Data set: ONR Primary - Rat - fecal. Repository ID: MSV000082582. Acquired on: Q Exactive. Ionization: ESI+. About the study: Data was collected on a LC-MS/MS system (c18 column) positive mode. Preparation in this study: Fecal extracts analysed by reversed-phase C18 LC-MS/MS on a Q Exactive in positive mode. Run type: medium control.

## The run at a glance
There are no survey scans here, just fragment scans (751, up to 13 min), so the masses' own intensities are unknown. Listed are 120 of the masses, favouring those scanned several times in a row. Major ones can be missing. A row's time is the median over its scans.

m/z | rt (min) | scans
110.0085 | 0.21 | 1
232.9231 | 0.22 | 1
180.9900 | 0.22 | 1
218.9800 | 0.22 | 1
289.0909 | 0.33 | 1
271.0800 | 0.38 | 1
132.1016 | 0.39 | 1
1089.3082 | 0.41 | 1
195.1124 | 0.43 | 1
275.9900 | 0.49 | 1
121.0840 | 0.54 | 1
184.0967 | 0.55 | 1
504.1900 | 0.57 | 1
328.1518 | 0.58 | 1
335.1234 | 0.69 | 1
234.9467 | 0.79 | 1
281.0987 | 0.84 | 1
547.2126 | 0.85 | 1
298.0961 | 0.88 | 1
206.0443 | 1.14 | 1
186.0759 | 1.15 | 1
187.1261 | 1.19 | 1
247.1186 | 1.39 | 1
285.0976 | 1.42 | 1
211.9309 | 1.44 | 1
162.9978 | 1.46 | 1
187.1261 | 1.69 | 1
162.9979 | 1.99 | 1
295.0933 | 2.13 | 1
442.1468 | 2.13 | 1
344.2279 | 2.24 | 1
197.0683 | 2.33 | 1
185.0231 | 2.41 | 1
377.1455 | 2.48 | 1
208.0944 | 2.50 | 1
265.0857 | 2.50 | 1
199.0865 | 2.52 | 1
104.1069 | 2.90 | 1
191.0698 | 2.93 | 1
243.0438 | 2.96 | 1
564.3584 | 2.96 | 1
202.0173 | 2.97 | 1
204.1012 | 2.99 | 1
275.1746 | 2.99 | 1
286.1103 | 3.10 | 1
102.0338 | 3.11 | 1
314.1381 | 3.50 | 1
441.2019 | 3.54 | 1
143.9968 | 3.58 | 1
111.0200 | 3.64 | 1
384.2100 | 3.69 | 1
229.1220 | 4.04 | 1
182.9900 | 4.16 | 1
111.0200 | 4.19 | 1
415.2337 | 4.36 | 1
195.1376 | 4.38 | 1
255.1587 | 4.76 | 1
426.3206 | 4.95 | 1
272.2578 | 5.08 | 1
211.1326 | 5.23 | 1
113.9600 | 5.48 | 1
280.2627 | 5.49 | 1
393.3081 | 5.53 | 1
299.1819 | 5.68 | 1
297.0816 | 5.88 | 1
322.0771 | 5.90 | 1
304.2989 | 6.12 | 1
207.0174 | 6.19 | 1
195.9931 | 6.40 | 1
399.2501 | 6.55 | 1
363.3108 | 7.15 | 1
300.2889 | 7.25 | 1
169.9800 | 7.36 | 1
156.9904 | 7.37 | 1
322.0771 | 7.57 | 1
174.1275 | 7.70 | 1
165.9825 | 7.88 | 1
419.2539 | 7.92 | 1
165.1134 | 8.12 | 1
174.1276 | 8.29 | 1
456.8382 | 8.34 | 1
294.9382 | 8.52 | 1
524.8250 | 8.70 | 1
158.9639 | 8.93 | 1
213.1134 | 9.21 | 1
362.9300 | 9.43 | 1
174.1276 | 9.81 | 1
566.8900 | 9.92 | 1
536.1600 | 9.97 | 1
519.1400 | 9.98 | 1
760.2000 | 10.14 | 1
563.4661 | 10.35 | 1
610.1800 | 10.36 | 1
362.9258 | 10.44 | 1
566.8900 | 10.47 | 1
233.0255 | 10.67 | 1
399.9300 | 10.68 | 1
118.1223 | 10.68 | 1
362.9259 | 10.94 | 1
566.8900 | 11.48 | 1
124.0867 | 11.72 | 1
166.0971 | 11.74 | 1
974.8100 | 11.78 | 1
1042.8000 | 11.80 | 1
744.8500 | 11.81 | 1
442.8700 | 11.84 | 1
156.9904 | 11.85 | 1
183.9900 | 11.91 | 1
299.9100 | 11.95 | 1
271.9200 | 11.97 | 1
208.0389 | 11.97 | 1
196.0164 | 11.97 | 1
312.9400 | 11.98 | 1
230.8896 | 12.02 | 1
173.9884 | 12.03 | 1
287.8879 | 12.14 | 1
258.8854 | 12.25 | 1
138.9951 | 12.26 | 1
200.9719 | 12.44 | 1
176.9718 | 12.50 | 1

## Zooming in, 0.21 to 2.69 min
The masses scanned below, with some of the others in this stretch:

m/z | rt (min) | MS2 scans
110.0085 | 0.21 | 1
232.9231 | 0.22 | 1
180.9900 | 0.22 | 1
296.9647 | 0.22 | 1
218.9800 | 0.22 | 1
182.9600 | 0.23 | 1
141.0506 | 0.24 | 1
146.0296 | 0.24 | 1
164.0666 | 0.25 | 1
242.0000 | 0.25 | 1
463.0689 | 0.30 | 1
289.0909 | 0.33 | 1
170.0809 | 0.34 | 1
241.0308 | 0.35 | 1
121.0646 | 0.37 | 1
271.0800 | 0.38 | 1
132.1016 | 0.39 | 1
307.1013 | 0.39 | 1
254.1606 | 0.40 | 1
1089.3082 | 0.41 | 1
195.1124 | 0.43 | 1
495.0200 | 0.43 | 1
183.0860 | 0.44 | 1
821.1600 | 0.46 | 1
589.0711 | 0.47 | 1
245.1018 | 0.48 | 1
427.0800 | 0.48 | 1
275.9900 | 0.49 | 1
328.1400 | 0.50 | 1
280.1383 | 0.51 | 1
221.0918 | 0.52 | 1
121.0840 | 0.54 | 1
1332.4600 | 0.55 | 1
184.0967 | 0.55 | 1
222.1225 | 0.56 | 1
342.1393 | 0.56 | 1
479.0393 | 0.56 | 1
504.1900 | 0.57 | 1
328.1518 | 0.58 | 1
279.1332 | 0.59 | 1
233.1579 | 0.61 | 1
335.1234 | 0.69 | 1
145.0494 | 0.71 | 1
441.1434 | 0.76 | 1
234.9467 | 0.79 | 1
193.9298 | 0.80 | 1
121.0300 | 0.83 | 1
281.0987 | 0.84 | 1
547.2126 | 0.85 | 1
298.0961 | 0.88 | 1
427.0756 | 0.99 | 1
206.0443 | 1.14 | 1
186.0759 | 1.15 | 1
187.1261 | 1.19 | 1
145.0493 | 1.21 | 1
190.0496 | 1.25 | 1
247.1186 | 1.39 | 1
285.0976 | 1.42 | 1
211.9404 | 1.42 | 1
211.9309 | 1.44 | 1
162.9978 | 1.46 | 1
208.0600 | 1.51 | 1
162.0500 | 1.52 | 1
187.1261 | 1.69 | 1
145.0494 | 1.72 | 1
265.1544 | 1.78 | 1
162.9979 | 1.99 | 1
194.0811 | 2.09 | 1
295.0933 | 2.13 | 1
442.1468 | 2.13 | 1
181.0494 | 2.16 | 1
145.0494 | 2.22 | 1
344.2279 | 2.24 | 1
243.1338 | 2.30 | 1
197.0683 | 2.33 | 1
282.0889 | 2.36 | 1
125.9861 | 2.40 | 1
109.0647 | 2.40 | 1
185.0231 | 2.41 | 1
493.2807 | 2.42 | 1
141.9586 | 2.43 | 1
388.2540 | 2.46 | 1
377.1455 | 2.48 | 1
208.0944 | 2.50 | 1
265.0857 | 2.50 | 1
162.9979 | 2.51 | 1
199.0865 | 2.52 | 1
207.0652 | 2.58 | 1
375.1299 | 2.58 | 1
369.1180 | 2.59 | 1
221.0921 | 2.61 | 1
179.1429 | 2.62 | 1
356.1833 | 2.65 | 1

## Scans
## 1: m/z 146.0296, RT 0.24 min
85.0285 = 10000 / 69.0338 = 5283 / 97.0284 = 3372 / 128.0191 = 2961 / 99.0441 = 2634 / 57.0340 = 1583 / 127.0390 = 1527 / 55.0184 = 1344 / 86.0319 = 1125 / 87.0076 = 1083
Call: Neutral losses: H2O to 128.0191. Formula: undetermined. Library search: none.

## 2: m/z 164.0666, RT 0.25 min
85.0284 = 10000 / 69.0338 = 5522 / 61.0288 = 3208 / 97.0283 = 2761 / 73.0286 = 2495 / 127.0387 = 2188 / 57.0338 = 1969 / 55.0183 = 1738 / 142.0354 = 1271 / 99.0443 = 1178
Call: Fragments with one fitting formula: 99.0443 C5H7O2+, 97.0283 C5H5O2+, 85.0284 C4H5O2+, 73.0286 C3H5O2+, 69.0338 C4H5O+, 61.0288 C2H5O2+, 57.0338 C3H5O+. Ranked ion formulas (unconfirmed): C4H10N3O4+, score 0.44. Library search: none.

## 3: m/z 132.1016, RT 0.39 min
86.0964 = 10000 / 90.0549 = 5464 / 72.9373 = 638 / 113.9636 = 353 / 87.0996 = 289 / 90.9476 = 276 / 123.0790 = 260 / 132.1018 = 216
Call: Tentatively Leucine, CC(C)CC(N)C(=O)O or a related isomer (C6H13NO2, [M+H]+). Estimated probability 0.55. Class: Carboxylic acids and derivatives.
Assigned peaks:
132.1018 C6H14NO2+ precursor
90.0549 C3H8NO2+ (C3H6 lost)
86.0964 C5H12N+ (CH2O2 lost)

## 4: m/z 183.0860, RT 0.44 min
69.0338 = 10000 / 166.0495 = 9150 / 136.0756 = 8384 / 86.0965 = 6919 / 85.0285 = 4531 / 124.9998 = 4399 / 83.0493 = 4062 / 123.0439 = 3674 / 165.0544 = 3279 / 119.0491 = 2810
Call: Fragments with one fitting formula: 69.0338 C4H5O+. Formula: undetermined. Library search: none.

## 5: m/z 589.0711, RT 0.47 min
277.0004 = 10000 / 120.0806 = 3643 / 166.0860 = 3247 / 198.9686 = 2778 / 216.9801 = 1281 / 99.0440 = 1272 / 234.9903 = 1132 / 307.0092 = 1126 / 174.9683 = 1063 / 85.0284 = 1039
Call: Fragments with one fitting formula: 120.0806 C8H10N+, 99.0440 C5H7O2+, 85.0284 C4H5O2+. Formula: undetermined. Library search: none.

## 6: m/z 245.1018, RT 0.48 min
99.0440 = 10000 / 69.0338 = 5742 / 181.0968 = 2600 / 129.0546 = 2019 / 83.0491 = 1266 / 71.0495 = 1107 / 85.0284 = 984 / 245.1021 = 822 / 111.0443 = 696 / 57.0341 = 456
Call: Best ion formula, uncertain: C11H17O6+. Estimated probability 0.57.
Assigned peaks:
245.1021 C11H17O6+ precursor
129.0546 C6H9O3+
111.0443 C6H7O2+
99.0440 C5H7O2+
85.0284 C4H5O2+
83.0491 C5H7O+
71.0495 C4H7O+
69.0338 C4H5O+
57.0341 C3H5O+
Candidates for C11H16O6 [M+H]+, with the chance of each:
C=C(O)CCC(=O)OC1COC2C(O)COC12: 18%
other: 82%

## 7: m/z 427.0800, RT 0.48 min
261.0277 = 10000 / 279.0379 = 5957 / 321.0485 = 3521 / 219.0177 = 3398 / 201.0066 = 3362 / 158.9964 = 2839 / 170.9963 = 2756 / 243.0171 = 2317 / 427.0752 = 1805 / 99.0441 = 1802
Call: Ranked ion formulas (unconfirmed): C17H19N2O9S+, score 0.69. Top candidate: [M+H]+ of C17H18N2O9S. Assuming C17H19N2O9S+: assigned ions: 261.0277 C6H13O9S+, 243.0171 C6H11O8S+, 219.0177 C4H11O8S+, 201.0066 C4H9O7S+, 170.9963 C3H7O6S+, 158.9964 C2H7O6S+, 99.0441 C5H7O2+. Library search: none.

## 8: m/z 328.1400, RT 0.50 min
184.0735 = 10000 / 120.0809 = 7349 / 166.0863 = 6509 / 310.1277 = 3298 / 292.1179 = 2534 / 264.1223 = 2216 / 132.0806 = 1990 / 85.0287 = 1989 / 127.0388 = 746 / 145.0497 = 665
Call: Neutral losses: C6H10O5 to 166.0863. Ranked ion formulas (unconfirmed): C15H22NO7+, score 0.62. Top candidate: [M+H]+ of C15H21NO7. Assuming C15H22NO7+: fragments: 310.1277 C15H20NO6+, 292.1179 C15H18NO5+, 264.1223 C14H18NO4+, 166.0863 C9H12NO2+, 145.0497 C6H9O4+, 132.0806 C9H10N+, 127.0388 C6H7O3+, 120.0809 C8H10N+, 85.0287 C4H5O2+. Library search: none.

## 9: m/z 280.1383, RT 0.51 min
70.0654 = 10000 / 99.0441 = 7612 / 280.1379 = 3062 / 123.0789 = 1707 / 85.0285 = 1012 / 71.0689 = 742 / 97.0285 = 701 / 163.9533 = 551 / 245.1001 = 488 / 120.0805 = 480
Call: Ion C11H22NO7+, likely [M+H]+ of C11H21NO7; structure open. This scan alone may not settle the call. Estimated probability 0.76.
Assigned peaks:
280.1379 C11H22NO7+ precursor
120.0805 C8H10N+
99.0441 C5H7O2+
97.0285 C5H5O2+
85.0285 C4H5O2+
70.0654 C4H8N+
Candidates for C11H21NO7 [M+H]+, with the chance of each:
CC(C)C(NCC(=O)C(O)C(O)C(O)CO)C(=O)O: 7%
N-(1-Deoxy-1-fructosyl)valine, CC(C)C(NCC1(O)OC(CO)C(O)C1O)C(=O)O: 6%
N-(1-deoxy-fructopyranos-1-yl)-valine betaine, CC(C)C(NCC1(O)OCC(O)C(O)C1O)C(=O)O: 6%
other: 81%

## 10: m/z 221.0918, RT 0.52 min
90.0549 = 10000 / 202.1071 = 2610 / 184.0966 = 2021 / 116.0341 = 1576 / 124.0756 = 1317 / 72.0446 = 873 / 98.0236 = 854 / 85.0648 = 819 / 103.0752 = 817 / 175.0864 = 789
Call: Best ion formula, uncertain: C11H13N2O3+. Estimated probability 0.69.
Assigned peaks:
175.0864 C10H11N2O+ (CH2O2 lost)
124.0756 C7H10NO+ (C4H3NO2 lost)
116.0341 C4H6NO3+
98.0236 C4H4NO2+
90.0549 C3H8NO2+
85.0648 C5H9O+
72.0446 C3H6NO+
Candidates for C11H12N2O3 [M+H]+, with the chance of each:
Oxindolylalanine, NC(CC1C(=O)Nc2ccccc21)C(=O)O: 15%
other: 85%

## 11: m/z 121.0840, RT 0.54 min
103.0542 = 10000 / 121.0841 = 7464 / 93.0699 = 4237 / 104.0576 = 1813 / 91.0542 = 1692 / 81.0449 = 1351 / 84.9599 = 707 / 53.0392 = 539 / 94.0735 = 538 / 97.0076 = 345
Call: Ion formula C8H10N+; adduct and structure open. What was isolated is the M+1 isotope of that ion. Estimated probability 0.98.

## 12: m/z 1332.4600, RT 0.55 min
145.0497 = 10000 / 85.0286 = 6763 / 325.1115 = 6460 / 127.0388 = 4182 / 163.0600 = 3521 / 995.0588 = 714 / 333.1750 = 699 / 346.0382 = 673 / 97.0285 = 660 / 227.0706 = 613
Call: Fragments with one fitting formula: 97.0285 C5H5O2+, 85.0286 C4H5O2+. Formula: undetermined. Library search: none.

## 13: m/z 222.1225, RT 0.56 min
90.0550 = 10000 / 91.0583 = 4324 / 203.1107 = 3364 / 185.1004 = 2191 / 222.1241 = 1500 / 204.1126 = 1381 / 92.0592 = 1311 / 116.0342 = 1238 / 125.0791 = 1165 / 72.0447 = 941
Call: Ion C11H16N3O2+, likely [M+H]+ of C11H15N3O2; structure open.

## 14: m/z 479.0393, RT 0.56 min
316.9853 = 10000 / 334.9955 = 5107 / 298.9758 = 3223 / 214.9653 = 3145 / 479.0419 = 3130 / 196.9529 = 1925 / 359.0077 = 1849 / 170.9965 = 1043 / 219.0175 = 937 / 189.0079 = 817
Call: Neutral losses: C6H10O5 to 316.9853, C6H12O6 to 298.9758. Formula: undetermined. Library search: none.

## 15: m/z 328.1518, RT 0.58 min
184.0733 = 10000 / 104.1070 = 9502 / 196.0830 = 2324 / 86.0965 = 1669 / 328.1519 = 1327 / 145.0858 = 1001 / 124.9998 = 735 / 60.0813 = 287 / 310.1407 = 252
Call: Tentatively the lipid LPC 4:0 (C12H26NO7P, [M+H]+). Estimated probability 0.61.
Assigned peaks:
328.1519 C12H27NO7P+ precursor
184.0733 C5H15NO4P+
145.0858 C7H13O3+
124.9998 C2H6O4P+
104.1070 C5H14NO+
86.0965 C5H12N+

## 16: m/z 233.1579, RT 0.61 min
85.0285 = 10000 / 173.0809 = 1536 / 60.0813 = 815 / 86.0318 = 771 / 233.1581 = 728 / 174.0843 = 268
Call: Ion formula C11H22NO4+; adduct and structure open. Estimated probability 0.98. Class: Fatty Acyls. What was isolated is the M+1 isotope of that ion.

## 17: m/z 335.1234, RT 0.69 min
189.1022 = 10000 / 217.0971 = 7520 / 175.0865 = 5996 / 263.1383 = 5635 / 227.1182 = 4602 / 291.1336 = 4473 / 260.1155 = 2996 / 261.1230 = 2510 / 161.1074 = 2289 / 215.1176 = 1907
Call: Best ion formula, uncertain: C16H19N2O6+. Estimated probability 0.83.
Assigned peaks:
291.1336 C15H19N2O4+ (CO2 lost)
263.1383 C14H19N2O3+ (C2O3 lost)
261.1230 C14H17N2O3+ (C2H2O3 lost)
260.1155 C14H16N2O3+•
227.1182 C14H15N2O+
217.0971 C12H13N2O2+
215.1176 C13H15N2O+
189.1022 C11H13N2O+
175.0865 C10H11N2O+
161.1074 C10H13N2+

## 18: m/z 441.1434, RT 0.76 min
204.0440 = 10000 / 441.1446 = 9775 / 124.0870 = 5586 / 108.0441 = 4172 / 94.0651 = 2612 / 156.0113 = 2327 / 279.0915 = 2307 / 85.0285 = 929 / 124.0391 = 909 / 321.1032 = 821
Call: [M+H]+ of C18H24N4O7S, probably Cc1cc(C)nc(NS(=O)(=O)c2ccc(NC3OC(CO)C(O)C(O)C3O)cc2)n1. Estimated probability 0.71.
Assigned peaks:
441.1446 C18H25N4O7S+ precursor
279.0915 C12H15N4O2S+
156.0113 C6H6NO2S+
124.0870 C6H10N3+
124.0391 C6H6NO2+
108.0441 C6H6NO+
94.0651 C6H8N+
85.0285 C4H5O2+
Candidates for C18H24N4O7S [M+H]+, with the chance of each:
Cc1cc(C)nc(NS(=O)(=O)c2ccc(NC3OC(CO)C(O)C(O)C3O)cc2)n1: 71%
other: 29%

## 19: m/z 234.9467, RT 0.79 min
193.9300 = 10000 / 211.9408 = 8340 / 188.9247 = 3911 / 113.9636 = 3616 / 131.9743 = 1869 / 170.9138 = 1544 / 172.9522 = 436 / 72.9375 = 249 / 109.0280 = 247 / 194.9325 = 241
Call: Reads as inorganic or metal-containing ion. Estimated probability 0.80.

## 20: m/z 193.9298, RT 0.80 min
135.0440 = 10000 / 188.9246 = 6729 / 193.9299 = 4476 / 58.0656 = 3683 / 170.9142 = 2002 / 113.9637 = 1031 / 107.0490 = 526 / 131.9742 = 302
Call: Neutral losses: HPO3 to 113.9637. Formula: undetermined. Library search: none.

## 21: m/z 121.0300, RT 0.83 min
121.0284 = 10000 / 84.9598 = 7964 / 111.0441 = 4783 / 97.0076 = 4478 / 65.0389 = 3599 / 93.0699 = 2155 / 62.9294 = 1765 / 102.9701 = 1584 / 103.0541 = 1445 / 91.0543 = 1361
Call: Best ion formula, uncertain: C7H5O2+. Some main peaks are unassigned, so the spectrum may be mixed.

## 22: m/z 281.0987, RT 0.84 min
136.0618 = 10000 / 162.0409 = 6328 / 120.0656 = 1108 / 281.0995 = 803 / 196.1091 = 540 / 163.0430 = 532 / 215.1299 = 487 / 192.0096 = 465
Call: [M+H]+ of C10H12N6O4; best candidate, uncertain: 3-hydroxy-2-(7H-purin-6-ylcarbamoylamino)butanoic acid, CC(O)C(NC(=O)Nc1ncnc2nc[nH]c12)C(=O)O. Estimated probability 0.66.
Assigned peaks:
281.0995 C10H13N6O4+ precursor
162.0409 C6H4N5O+
136.0618 C5H6N5+
120.0656 C4H10NO3+
Candidates for C10H12N6O4 [M+H]+, with the chance of each:
3-hydroxy-2-(7H-purin-6-ylcarbamoylamino)butanoic acid, CC(O)C(NC(=O)Nc1ncnc2nc[nH]c12)C(=O)O: 66%
other: 34%

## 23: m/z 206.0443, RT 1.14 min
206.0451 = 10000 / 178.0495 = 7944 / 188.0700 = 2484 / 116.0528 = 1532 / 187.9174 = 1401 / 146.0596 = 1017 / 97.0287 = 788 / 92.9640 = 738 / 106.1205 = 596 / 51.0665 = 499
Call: Ion C10H8NO4+, likely [M+H]+ of C10H7NO4; structure open. Estimated probability 0.86.
Assigned peaks:
206.0451 C10H8NO4+ precursor
178.0495 C9H8NO3+ (CO lost)
97.0287 C5H5O2+
Candidates for C10H7NO4 [M+H]+, with the chance of each:
xanthurenic acid, O=C(O)c1cc(O)c2cccc(O)c2n1: 48%
7-acetylfuro[3,2-c]pyridine-4-carboxylic acid, CC(=O)c1cnc(C(=O)O)c2ccoc12: 3%
other: 49%

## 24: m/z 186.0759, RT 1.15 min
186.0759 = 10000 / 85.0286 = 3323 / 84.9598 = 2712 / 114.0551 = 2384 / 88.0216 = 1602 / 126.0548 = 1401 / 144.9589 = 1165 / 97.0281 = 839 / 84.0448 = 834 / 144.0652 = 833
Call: Best ion formula, uncertain: C8H12NO4+. Estimated probability 0.86.
Assigned peaks:
186.0759 C8H12NO4+ precursor
144.0652 C6H10NO3+ (C2H2O lost)
126.0548 C6H8NO2+ (C2H4O2 lost)
114.0551 C5H8NO2+ (C3H4O2 lost)
97.0281 C5H5O2+ (C3H7NO2 lost)
85.0286 C4H5O2+
84.0448 C4H6NO+

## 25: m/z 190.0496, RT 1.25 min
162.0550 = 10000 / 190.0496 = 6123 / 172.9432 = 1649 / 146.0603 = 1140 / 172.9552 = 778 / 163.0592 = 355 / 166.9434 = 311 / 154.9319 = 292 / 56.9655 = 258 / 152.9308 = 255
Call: Ion C10H8NO3+, likely [M+H]+ of C10H7NO3; structure open. This scan alone may not settle the call. Estimated probability 0.93.
Assigned peaks:
190.0496 C10H8NO3+ precursor
162.0550 C9H8NO2+ (CO lost)
146.0603 C9H8NO+ (CO2 lost)
Candidates for C10H7NO3 [M+H]+, with the chance of each:
Kynurenic acid, O=C(O)c1cc(=O)c2ccccc2[nH]1: 45%
8-hydroxy-2-quinolinecarboxylic acid, O=C(O)c1ccc2cccc(O)c2n1: 6%
other: 49%

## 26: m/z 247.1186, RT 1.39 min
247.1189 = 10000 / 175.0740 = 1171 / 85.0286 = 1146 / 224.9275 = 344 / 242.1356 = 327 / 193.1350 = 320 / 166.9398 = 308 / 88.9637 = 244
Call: Best ion formula, uncertain: C12H15N4O2+. This scan alone may not settle the call. Estimated probability 0.70.
Assigned peaks:
247.1189 C12H15N4O2+ precursor
175.0740 C9H9N3O+•
85.0286 C4H5O2+

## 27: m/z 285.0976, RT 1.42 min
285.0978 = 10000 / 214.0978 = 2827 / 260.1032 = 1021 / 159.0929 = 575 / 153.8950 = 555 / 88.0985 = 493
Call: Best ion formula, uncertain: C14H13N4O3+. Estimated probability 0.72.
Assigned peaks:
285.0978 C14H13N4O3+ precursor
214.0978 C12H12N3O+ (C2HNO2 lost)

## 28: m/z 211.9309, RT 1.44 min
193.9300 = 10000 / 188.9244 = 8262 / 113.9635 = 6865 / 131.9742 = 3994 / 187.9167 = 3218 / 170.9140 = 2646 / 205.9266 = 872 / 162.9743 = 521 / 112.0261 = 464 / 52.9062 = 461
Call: Reads as inorganic or metal-containing ion. Estimated probability 0.80.

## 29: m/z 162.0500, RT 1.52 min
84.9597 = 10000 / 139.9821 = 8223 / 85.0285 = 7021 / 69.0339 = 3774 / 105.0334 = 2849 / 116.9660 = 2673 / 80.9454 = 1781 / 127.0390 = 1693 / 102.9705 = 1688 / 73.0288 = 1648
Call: Formula: undetermined. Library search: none.

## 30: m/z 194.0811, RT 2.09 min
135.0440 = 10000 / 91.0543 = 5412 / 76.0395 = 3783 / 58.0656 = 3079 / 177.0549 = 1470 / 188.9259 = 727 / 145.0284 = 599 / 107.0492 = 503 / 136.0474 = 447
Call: [M+H]+ of C10H11NO3, probably Phenylacetylglycine, O=C(O)CNC(=O)Cc1ccccc1. Estimated probability 0.88.
Assigned peaks:
177.0549 C10H9O3+ (NH3 lost)
145.0284 C9H5O2+
135.0440 C8H7O2+ (C2H5NO lost)
107.0492 C7H7O+ (C3H5NO2 lost)
91.0543 C7H7+ benzyl/tropylium
76.0395 C2H6NO2+
58.0656 C3H8N+
Candidates for C10H11NO3 [M+H]+, with the chance of each:
Phenylacetylglycine, O=C(O)CNC(=O)Cc1ccccc1: 88%
other: 12%

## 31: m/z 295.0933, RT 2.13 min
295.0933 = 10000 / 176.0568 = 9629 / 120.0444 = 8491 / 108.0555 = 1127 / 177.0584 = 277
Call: Ion formula C14H11N6O2+; adduct and structure open. Estimated probability 0.97. Class: Pteridines and derivatives.
Assigned peaks:
295.0933 C14H11N6O2+ precursor
176.0568 C7H6N5O+
120.0444 C7H6NO+
108.0555 C5H6N3+

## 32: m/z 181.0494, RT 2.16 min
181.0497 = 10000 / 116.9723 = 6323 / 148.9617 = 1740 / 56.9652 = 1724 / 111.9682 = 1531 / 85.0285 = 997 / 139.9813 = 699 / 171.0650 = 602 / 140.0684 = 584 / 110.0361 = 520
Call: Ion formula C9H9O4+; adduct and structure open. This scan alone may not settle the call. Some main peaks are unassigned, so the spectrum may be mixed.

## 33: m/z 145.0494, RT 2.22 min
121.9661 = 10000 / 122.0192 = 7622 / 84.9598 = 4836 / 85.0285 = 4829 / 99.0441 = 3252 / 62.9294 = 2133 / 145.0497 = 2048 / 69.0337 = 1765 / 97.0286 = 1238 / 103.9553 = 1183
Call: Ion formula C6H9O4+; adduct and structure open. Some main peaks are unassigned, so the spectrum may be mixed.

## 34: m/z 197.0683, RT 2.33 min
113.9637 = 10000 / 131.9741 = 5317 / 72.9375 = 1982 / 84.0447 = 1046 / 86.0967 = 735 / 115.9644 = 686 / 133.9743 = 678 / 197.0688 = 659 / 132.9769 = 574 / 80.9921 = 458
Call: Ion formula C10H10N2NaO+; adduct and structure open. This ion alone may not settle the call. Some main peaks are unassigned, so the spectrum may be mixed.

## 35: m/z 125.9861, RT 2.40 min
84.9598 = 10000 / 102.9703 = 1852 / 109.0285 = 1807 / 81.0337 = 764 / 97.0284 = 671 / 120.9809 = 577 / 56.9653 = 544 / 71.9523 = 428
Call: Probably not a sample metabolite as such: calcium adduct ion, CaC3H4NO2+. Estimated probability 0.65.

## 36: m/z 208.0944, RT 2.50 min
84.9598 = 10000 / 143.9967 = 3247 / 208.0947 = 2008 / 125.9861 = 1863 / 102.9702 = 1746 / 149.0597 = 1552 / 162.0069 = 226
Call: Best ion formula, uncertain: C9H15NNaO3+. This ion alone may not settle the call. Some main peaks are unassigned, so the spectrum may be mixed.

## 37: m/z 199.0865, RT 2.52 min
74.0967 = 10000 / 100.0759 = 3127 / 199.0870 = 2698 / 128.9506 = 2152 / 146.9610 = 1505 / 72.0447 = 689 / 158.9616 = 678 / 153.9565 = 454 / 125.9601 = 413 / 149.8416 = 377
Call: Ion formula C12H11N2O+; adduct and structure open. This scan alone may not settle the call. Some main peaks are unassigned, so the spectrum may be mixed.

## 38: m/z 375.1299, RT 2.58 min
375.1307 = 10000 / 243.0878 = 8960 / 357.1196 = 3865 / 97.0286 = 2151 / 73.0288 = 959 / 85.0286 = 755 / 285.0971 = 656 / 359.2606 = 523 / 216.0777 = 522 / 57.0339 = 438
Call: Ion C17H19N4O6+, likely [M+H]+ of C17H18N4O6; structure open. Estimated probability 0.97.
Assigned peaks:
375.1307 C17H19N4O6+ precursor
357.1196 C17H17N4O5+ (H2O lost)
285.0971 C14H13N4O3+ (C3H6O3 lost)
243.0878 C12H11N4O2+
97.0286 C5H5O2+
85.0286 C4H5O2+
73.0288 C3H5O2+
57.0339 C3H5O+

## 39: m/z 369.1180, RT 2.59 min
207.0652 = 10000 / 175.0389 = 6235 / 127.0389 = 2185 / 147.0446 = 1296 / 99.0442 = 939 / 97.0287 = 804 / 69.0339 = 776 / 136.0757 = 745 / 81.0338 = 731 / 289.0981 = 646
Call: Tentatively Sinapoylhexoside, COc1cc(C=CC(=O)OC2OC(CO)C(O)C(O)C2O)cc(OC)c1O or a related isomer (C17H22O10, [M+H-H2O]+). Estimated probability 0.60.
Assigned peaks:
207.0652 C11H11O4+
175.0389 C10H7O3+
147.0446 C9H7O2+
127.0389 C6H7O3+
99.0442 C5H7O2+
97.0287 C5H5O2+
81.0338 C5H5O+
69.0339 C4H5O+
Candidates for C17H22O10 [M+H-H2O]+, with the chance of each:
Sinapoylhexoside, COc1cc(C=CC(=O)OC2OC(CO)C(O)C(O)C2O)cc(OC)c1O: 21%
COc1cc(C=CC(=O)OC2C(O)C(O)OC(CO)C2O)cc(OC)c1O: 7%
COc1cc(C=CC(=O)OCC(O)C(O)C(O)C(O)C=O)cc(OC)c1O: 4%
other: 68%

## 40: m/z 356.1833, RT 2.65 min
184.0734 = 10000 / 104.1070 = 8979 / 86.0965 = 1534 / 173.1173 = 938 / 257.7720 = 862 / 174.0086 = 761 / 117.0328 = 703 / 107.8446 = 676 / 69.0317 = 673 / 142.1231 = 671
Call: Likely the lipid LPC 6:0 (C14H30NO7P, [M+H]+). Estimated probability 0.72.
Assigned peaks:
184.0734 C5H15NO4P+
173.1173 C9H17O3+
142.1231 C8H16NO+
117.0328 C8H5O+
104.1070 C5H14NO+
86.0965 C5H12N+

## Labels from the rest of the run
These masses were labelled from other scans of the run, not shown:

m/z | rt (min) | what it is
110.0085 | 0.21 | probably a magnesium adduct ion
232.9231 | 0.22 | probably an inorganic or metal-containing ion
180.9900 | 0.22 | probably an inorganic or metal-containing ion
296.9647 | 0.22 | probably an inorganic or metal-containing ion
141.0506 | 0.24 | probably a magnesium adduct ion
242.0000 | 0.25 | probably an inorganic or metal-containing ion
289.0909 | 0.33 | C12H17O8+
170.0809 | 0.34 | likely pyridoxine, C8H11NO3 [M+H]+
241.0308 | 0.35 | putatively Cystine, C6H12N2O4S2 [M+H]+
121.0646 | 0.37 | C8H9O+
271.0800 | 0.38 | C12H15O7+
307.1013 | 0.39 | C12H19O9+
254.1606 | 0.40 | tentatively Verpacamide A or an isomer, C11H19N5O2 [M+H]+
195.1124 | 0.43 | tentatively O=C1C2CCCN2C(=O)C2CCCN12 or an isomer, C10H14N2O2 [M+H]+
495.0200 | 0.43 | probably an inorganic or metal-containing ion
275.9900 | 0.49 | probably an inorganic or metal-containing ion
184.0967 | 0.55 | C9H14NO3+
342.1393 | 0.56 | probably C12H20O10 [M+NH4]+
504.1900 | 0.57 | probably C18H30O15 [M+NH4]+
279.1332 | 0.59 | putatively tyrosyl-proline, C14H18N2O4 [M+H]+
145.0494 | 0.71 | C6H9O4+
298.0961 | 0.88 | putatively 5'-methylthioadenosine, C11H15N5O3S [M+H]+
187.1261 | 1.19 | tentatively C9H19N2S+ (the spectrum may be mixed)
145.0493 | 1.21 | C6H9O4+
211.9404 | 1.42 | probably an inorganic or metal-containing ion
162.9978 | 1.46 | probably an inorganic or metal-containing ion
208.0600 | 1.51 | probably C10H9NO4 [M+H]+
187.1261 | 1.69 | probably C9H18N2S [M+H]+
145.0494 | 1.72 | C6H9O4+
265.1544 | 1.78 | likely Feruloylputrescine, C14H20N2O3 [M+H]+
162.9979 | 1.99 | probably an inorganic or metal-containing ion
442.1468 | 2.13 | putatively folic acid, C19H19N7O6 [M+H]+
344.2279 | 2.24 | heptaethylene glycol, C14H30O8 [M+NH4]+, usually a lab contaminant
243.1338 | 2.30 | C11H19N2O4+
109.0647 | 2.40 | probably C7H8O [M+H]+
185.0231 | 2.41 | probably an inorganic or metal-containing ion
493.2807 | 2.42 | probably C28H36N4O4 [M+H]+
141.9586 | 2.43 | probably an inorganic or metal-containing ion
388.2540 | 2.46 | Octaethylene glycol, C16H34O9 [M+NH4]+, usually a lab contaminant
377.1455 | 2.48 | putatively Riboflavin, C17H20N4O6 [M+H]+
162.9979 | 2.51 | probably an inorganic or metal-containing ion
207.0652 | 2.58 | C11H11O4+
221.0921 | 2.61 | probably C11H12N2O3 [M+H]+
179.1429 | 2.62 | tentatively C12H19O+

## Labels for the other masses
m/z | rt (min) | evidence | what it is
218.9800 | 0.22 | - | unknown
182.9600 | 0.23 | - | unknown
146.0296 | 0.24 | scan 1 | unknown
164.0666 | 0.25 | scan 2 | unknown
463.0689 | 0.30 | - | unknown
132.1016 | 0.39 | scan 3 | tentatively Leucine or an isomer, C6H13NO2 [M+H]+
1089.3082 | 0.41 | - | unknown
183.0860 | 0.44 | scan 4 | unknown
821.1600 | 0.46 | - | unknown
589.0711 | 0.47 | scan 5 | unknown
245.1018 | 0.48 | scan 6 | tentatively C11H17O6+
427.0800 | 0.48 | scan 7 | unknown
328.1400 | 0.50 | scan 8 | unknown
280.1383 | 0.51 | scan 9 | probably C11H21NO7 [M+H]+
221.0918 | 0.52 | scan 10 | tentatively C11H13N2O3+
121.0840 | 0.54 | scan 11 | perhaps an isotope peak of C8H10N+
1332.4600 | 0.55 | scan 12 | unknown
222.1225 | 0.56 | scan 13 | probably C11H15N3O2 [M+H]+
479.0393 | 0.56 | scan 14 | unknown
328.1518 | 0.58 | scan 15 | tentatively LPC 4:0, C12H26NO7P [M+H]+
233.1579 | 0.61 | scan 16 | perhaps an isotope peak of C11H22NO4+
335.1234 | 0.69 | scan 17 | tentatively C16H19N2O6+
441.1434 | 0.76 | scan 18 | likely Cc1cc(C)nc(NS(=O)(=O)c2ccc(NC3OC(CO)C(O)C(O)C3O)cc2)n1, C18H24N4O7S [M+H]+
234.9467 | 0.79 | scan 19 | probably an inorganic or metal-containing ion
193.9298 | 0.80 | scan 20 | unknown
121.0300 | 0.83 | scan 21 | tentatively C7H5O2+ (the spectrum may be mixed)
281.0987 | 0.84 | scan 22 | tentatively 3-hydroxy-2-(7H-purin-6-ylcarbamoylamino)butanoic acid, C10H12N6O4 [M+H]+
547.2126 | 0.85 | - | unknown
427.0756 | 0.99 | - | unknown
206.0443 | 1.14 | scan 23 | probably C10H7NO4 [M+H]+
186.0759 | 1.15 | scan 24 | tentatively C8H12NO4+
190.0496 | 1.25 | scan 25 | probably C10H7NO3 [M+H]+
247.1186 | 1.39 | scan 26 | tentatively C12H15N4O2+
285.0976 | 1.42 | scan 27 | tentatively C14H13N4O3+
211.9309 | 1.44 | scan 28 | probably an inorganic or metal-containing ion
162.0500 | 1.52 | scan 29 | unknown
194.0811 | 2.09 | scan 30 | likely Phenylacetylglycine, C10H11NO3 [M+H]+
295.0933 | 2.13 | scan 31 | C14H11N6O2+
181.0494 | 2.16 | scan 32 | probably C9H9O4+ (the spectrum may be mixed)
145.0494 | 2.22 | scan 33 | probably C6H9O4+ (the spectrum may be mixed)
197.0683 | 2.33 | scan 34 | probably C10H10N2NaO+ (the spectrum may be mixed)
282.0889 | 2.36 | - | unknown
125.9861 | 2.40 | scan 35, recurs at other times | probably a calcium adduct ion (perhaps background, or a peak's tail)
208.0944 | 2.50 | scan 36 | tentatively C9H15NNaO3+ (the spectrum may be mixed)
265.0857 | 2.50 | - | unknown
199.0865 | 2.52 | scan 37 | probably C12H11N2O+ (the spectrum may be mixed)
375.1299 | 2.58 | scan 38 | probably C17H18N4O6 [M+H]+
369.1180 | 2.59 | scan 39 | tentatively Sinapoylhexoside or an isomer, C17H22O10 [M+H-H2O]+
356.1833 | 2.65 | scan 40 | likely LPC 6:0, C14H30NO7P [M+H]+